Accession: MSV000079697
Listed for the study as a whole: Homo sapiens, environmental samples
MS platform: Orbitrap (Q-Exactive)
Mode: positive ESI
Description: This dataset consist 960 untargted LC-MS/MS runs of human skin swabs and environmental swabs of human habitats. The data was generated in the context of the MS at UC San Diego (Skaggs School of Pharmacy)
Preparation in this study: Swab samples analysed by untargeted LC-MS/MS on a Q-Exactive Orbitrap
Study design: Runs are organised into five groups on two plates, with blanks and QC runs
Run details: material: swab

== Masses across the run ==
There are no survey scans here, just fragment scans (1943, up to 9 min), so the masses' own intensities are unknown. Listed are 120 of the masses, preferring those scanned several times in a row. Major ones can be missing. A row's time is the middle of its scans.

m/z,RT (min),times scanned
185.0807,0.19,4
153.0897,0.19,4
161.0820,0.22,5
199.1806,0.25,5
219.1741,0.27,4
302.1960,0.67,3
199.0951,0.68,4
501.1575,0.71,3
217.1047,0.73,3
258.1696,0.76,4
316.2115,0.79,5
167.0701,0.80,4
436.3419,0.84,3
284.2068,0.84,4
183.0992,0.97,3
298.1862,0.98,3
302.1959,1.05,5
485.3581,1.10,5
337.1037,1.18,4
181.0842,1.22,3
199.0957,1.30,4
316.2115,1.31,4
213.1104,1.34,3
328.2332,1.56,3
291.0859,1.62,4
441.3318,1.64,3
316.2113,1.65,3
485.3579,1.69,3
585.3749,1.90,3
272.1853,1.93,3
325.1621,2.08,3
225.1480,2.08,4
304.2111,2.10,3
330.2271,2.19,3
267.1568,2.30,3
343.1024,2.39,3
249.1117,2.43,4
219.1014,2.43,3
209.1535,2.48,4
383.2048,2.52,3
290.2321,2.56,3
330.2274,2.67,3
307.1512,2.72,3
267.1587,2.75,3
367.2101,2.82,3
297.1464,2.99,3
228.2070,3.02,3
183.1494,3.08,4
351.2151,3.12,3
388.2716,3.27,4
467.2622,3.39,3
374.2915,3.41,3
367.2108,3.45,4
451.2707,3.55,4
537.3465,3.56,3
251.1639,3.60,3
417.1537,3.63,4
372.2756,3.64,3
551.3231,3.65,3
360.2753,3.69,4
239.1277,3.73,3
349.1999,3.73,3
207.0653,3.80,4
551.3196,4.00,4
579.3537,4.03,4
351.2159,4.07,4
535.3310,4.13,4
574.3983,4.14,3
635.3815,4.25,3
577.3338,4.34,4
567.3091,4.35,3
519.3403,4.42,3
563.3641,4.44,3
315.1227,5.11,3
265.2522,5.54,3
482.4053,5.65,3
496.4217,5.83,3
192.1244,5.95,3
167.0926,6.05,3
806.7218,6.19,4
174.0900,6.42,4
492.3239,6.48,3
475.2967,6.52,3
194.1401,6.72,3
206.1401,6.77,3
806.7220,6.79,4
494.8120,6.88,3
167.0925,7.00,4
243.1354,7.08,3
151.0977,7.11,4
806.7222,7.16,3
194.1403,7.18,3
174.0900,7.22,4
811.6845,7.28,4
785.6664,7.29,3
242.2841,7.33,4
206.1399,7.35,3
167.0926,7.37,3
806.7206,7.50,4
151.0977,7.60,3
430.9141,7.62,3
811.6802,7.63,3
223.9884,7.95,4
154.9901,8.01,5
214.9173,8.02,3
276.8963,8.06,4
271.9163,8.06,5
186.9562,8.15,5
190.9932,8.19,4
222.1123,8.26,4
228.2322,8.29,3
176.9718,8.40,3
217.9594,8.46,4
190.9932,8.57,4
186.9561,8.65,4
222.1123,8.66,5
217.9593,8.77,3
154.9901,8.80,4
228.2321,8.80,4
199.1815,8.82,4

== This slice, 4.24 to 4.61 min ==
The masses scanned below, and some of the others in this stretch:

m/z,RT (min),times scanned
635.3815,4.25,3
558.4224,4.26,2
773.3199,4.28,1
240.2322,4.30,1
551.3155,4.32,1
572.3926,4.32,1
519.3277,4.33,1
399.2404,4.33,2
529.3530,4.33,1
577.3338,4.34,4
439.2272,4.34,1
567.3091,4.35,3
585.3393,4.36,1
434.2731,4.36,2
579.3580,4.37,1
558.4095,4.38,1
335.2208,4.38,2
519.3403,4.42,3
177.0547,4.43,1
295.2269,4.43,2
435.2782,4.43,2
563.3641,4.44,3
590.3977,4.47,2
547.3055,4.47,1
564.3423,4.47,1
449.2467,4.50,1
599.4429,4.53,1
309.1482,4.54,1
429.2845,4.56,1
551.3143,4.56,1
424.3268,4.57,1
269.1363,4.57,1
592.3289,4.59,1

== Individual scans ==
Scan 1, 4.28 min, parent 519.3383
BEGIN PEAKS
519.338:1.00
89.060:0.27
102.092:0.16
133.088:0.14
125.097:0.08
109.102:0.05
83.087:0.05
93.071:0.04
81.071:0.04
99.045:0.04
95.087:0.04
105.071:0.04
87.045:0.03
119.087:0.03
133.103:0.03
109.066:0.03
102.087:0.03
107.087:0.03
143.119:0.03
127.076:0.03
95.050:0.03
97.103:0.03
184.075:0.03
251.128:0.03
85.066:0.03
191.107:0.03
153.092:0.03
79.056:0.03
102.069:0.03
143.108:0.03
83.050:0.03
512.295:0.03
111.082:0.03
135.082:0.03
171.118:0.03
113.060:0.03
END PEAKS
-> By mass alone: 171.118 C13H15+, 127.076 C7H11O2+, 113.060 C6H9O2+, 102.092 C5H12NO+, 89.060 C4H9O2+. Often a marker: 89.060 (polyethylene glycol unit); isomers are possible. Formula: undetermined. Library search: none.

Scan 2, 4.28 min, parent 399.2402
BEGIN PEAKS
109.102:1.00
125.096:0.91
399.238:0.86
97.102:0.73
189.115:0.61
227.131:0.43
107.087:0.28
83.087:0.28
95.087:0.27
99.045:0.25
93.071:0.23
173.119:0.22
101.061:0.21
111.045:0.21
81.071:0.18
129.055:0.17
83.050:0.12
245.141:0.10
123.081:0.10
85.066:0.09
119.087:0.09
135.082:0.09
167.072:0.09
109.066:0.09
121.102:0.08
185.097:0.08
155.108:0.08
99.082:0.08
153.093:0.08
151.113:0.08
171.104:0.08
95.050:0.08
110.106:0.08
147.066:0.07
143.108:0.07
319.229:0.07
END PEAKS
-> By mass alone: 129.055 C6H9O3+, 125.096 C8H13O+, 123.081 C8H11O+, 121.102 C9H13+, 109.102 C8H13+, 97.102 C7H13+. Formula: undetermined. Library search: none.

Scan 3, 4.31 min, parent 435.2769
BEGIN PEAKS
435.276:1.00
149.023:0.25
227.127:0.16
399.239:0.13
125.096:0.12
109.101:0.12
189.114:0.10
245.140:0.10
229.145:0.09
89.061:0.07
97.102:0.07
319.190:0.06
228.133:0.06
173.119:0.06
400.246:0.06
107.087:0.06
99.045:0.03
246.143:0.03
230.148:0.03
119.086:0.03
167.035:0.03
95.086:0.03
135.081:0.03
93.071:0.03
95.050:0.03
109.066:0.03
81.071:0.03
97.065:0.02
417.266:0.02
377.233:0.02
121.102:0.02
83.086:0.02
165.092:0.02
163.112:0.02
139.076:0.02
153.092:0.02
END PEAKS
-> Ion C21H40NO8+, likely [M+NH4]+ of C21H36O8; structure open. What was isolated is the M+1 isotope of that ion.

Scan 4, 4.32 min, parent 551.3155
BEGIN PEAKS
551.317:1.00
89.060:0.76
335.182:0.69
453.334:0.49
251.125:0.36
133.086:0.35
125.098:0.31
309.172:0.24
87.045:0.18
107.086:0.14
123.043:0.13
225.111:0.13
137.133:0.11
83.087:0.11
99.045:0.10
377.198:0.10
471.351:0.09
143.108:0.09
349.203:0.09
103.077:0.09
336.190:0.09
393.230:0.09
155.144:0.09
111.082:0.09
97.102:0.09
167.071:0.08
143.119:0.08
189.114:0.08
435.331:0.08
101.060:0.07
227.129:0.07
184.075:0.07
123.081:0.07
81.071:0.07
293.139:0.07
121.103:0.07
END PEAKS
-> Mass differences fit HPO3 to 471.351. By mass alone: 137.133 C10H17+, 133.086 C6H13O3+, 123.081 C8H11O+, 107.086 C8H11+, 101.060 C5H9O2+, 89.060 C4H9O2+. Often a marker: 133.086 (polyethylene glycol unit), 89.060 (polyethylene glycol unit); isomers are possible. Formula: undetermined. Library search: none.

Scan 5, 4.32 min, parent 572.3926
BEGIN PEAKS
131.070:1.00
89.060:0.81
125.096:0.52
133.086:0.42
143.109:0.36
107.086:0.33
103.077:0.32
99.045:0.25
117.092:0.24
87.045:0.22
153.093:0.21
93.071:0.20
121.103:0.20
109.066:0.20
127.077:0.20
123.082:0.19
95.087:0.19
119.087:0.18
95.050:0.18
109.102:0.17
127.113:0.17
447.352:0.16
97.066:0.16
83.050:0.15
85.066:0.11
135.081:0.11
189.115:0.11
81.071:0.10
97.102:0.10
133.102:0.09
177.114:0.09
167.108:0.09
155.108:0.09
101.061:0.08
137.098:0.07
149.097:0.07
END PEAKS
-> By mass alone: 135.081 C9H11O+, 133.086 C6H13O3+, 127.113 C8H15O+, 125.096 C8H13O+, 109.102 C8H13+, 107.086 C8H11+, 89.060 C4H9O2+. Often a marker: 133.086 (polyethylene glycol unit), 89.060 (polyethylene glycol unit); isomers are possible. Formula: undetermined. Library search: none.

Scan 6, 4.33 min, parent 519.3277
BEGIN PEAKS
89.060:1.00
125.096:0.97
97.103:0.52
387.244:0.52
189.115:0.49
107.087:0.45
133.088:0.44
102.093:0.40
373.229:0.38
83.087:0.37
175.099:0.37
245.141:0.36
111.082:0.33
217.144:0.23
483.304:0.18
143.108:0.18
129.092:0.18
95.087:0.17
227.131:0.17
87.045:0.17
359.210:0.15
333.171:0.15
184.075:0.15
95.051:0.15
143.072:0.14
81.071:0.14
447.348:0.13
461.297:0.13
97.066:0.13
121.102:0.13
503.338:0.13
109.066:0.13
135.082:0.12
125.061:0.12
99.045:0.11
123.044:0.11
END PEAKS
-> By mass alone: 125.096 C8H13O+, 99.045 C5H7O2+, 97.066 C6H9O+, 89.060 C4H9O2+. Often a marker: 89.060 (polyethylene glycol unit); isomers are possible. Formula: undetermined. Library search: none.

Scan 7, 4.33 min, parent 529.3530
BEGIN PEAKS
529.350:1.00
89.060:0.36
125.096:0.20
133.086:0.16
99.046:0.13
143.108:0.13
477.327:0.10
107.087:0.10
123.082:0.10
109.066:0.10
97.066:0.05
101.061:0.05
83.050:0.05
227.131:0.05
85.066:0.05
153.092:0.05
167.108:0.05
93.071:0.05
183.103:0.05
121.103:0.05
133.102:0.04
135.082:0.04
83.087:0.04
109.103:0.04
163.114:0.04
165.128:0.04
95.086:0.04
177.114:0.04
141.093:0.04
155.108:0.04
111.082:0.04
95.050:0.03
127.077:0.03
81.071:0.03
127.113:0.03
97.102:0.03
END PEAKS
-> By mass alone: 167.108 C10H15O2+, 165.128 C11H17O+, 153.092 C9H13O2+, 125.096 C8H13O+, 95.086 C7H11+, 95.050 C6H7O+, 89.060 C4H9O2+. Often a marker: 89.060 (polyethylene glycol unit); isomers are possible. Formula: undetermined. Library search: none.

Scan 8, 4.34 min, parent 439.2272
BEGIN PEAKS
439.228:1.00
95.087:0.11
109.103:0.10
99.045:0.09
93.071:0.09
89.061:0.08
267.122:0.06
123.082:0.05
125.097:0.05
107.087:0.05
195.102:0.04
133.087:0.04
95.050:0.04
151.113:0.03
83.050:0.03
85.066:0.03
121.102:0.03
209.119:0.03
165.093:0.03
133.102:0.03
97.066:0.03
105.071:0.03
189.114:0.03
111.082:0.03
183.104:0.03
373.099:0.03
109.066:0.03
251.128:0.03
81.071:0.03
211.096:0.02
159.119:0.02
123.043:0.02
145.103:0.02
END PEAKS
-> By mass alone: 133.102 C10H13+, 125.097 C8H13O+, 81.071 C6H9+. Formula: undetermined. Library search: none.

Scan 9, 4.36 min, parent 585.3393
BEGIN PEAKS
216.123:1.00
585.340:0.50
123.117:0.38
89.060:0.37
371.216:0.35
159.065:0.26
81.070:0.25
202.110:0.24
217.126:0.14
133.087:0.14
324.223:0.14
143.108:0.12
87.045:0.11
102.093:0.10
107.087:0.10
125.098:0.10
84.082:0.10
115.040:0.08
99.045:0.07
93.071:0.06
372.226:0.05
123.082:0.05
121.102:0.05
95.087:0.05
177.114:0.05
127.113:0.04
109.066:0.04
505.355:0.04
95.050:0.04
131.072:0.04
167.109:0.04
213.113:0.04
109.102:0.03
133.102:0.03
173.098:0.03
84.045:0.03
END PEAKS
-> Best ion formula, uncertain: C29H49N2O10+.
Peaks:
- 81.070 C6H9+
- 84.082 C5H10N+
- 89.060 C4H9O2+
- 93.071 C7H9+
- 95.087 C7H11+
- 99.045 C5H7O2+
- 121.102 C9H13+
- 123.082 C8H11O+
- 123.117 C9H15+
- 127.113 C8H15O+
- 159.065 C7H11O4+
- 202.110 C12H14N2O+•
- 216.123 C10H18NO4+
- 585.340 precursor

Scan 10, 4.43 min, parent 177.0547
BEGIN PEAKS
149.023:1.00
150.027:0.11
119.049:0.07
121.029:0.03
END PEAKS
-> Ion formula C10H9O3+; adduct and structure open.
Peaks:
- 119.049 C8H7O+ (C2H2O2 lost)
- 149.023 C8H5O3+ (C2H4 lost)

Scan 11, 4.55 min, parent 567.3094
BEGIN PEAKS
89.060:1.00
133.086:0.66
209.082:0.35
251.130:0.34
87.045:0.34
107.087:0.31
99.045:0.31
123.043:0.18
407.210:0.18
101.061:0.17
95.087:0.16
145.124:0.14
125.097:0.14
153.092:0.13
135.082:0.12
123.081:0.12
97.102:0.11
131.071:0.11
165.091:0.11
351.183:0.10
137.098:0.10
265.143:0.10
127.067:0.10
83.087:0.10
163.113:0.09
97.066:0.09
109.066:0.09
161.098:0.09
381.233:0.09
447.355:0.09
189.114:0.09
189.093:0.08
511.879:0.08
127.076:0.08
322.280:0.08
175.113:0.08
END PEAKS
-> By mass alone: 153.092 C9H13O2+, 133.086 C6H13O3+, 131.071 C6H11O3+, 127.076 C7H11O2+, 123.081 C8H11O+, 109.066 C7H9O+, 89.060 C4H9O2+. Often a marker: 133.086 (polyethylene glycol unit), 89.060 (polyethylene glycol unit); isomers are possible. Formula: undetermined. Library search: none.

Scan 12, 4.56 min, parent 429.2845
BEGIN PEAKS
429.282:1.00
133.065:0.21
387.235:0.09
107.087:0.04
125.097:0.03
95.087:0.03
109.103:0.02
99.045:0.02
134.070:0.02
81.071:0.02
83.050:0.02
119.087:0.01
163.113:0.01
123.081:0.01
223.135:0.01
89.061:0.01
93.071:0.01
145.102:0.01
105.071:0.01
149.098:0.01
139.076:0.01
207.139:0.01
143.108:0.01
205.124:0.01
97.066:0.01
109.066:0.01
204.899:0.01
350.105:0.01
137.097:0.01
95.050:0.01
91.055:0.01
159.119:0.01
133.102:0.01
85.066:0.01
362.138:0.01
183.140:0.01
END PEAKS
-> By mass alone: 123.081 C8H11O+, 83.050 C5H7O+. Formula: undetermined. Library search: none.

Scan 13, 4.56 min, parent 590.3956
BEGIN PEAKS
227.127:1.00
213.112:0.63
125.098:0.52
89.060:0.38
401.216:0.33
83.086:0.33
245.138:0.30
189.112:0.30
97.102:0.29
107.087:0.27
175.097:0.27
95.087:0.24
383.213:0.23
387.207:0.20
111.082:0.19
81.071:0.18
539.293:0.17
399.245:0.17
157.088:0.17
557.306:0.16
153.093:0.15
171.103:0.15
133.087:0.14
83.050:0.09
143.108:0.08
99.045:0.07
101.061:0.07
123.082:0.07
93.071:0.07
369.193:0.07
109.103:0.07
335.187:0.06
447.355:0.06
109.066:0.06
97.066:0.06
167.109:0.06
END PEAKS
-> By mass alone: 133.087 C6H13O3+, 97.102 C7H13+, 89.060 C4H9O2+, 83.086 C6H11+. Often a marker: 89.060 (polyethylene glycol unit); isomers are possible. Formula: undetermined. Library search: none.

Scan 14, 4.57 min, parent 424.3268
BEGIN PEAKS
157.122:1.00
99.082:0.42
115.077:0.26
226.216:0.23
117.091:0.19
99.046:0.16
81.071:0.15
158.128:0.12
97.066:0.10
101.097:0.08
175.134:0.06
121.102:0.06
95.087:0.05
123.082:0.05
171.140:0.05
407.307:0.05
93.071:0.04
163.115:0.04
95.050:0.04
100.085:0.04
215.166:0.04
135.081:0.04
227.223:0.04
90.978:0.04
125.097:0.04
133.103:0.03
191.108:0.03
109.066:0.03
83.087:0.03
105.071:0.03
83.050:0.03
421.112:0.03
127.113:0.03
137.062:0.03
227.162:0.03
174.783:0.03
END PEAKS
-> Ion formula C21H46NO7+; adduct and structure open. Likely class: Organooxygen compounds. This scan alone may not settle the call.
Peaks:
- 93.071 C7H9+
- 101.097 C6H13O+
- 117.091 C6H13O2+
- 121.102 C9H13+
- 157.122 C9H17O2+
- 226.216 C14H28NO+

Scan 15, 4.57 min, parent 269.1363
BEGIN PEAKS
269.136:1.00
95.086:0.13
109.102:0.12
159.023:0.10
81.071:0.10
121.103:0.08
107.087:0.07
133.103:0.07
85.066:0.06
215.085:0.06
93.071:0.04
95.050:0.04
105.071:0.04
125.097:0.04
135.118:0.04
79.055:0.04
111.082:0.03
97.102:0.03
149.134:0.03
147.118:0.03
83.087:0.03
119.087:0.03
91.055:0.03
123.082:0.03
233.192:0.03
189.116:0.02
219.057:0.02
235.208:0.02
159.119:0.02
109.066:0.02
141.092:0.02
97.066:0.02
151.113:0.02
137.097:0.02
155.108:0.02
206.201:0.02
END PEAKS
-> Best ion formula, uncertain: C12H22NaO5+. This ion alone may not settle the call.

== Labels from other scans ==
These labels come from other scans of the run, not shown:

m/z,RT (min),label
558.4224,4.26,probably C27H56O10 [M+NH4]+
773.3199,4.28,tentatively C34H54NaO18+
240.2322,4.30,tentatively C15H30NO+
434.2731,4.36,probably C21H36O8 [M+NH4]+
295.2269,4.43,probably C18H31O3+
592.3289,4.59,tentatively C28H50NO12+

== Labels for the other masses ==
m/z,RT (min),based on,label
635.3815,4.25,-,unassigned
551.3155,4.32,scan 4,unassigned
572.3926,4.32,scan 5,unassigned
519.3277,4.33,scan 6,unassigned
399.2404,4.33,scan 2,unassigned
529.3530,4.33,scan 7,unassigned
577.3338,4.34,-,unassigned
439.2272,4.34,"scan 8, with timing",probably [M+Na]+ of the molecule that gives 434.2731 (C21H36O8)
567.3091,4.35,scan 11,unassigned
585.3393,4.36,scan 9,tentatively C29H49N2O10+
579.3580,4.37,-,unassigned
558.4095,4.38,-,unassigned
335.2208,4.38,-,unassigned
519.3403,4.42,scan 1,unassigned
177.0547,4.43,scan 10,C10H9O3+
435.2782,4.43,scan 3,perhaps an isotope peak of C21H40NO8+
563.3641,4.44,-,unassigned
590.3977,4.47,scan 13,unassigned
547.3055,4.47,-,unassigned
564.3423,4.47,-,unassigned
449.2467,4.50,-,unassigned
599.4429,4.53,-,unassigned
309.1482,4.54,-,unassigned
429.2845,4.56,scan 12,unassigned
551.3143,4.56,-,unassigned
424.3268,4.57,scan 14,probably C21H46NO7+
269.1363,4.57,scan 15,tentatively C12H22NaO5+

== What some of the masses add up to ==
- At 4.36 min, 2 masses probably come from one molecule, C21H36O8: 434.2731 [M+NH4]+ and 439.2272 [M+Na]+.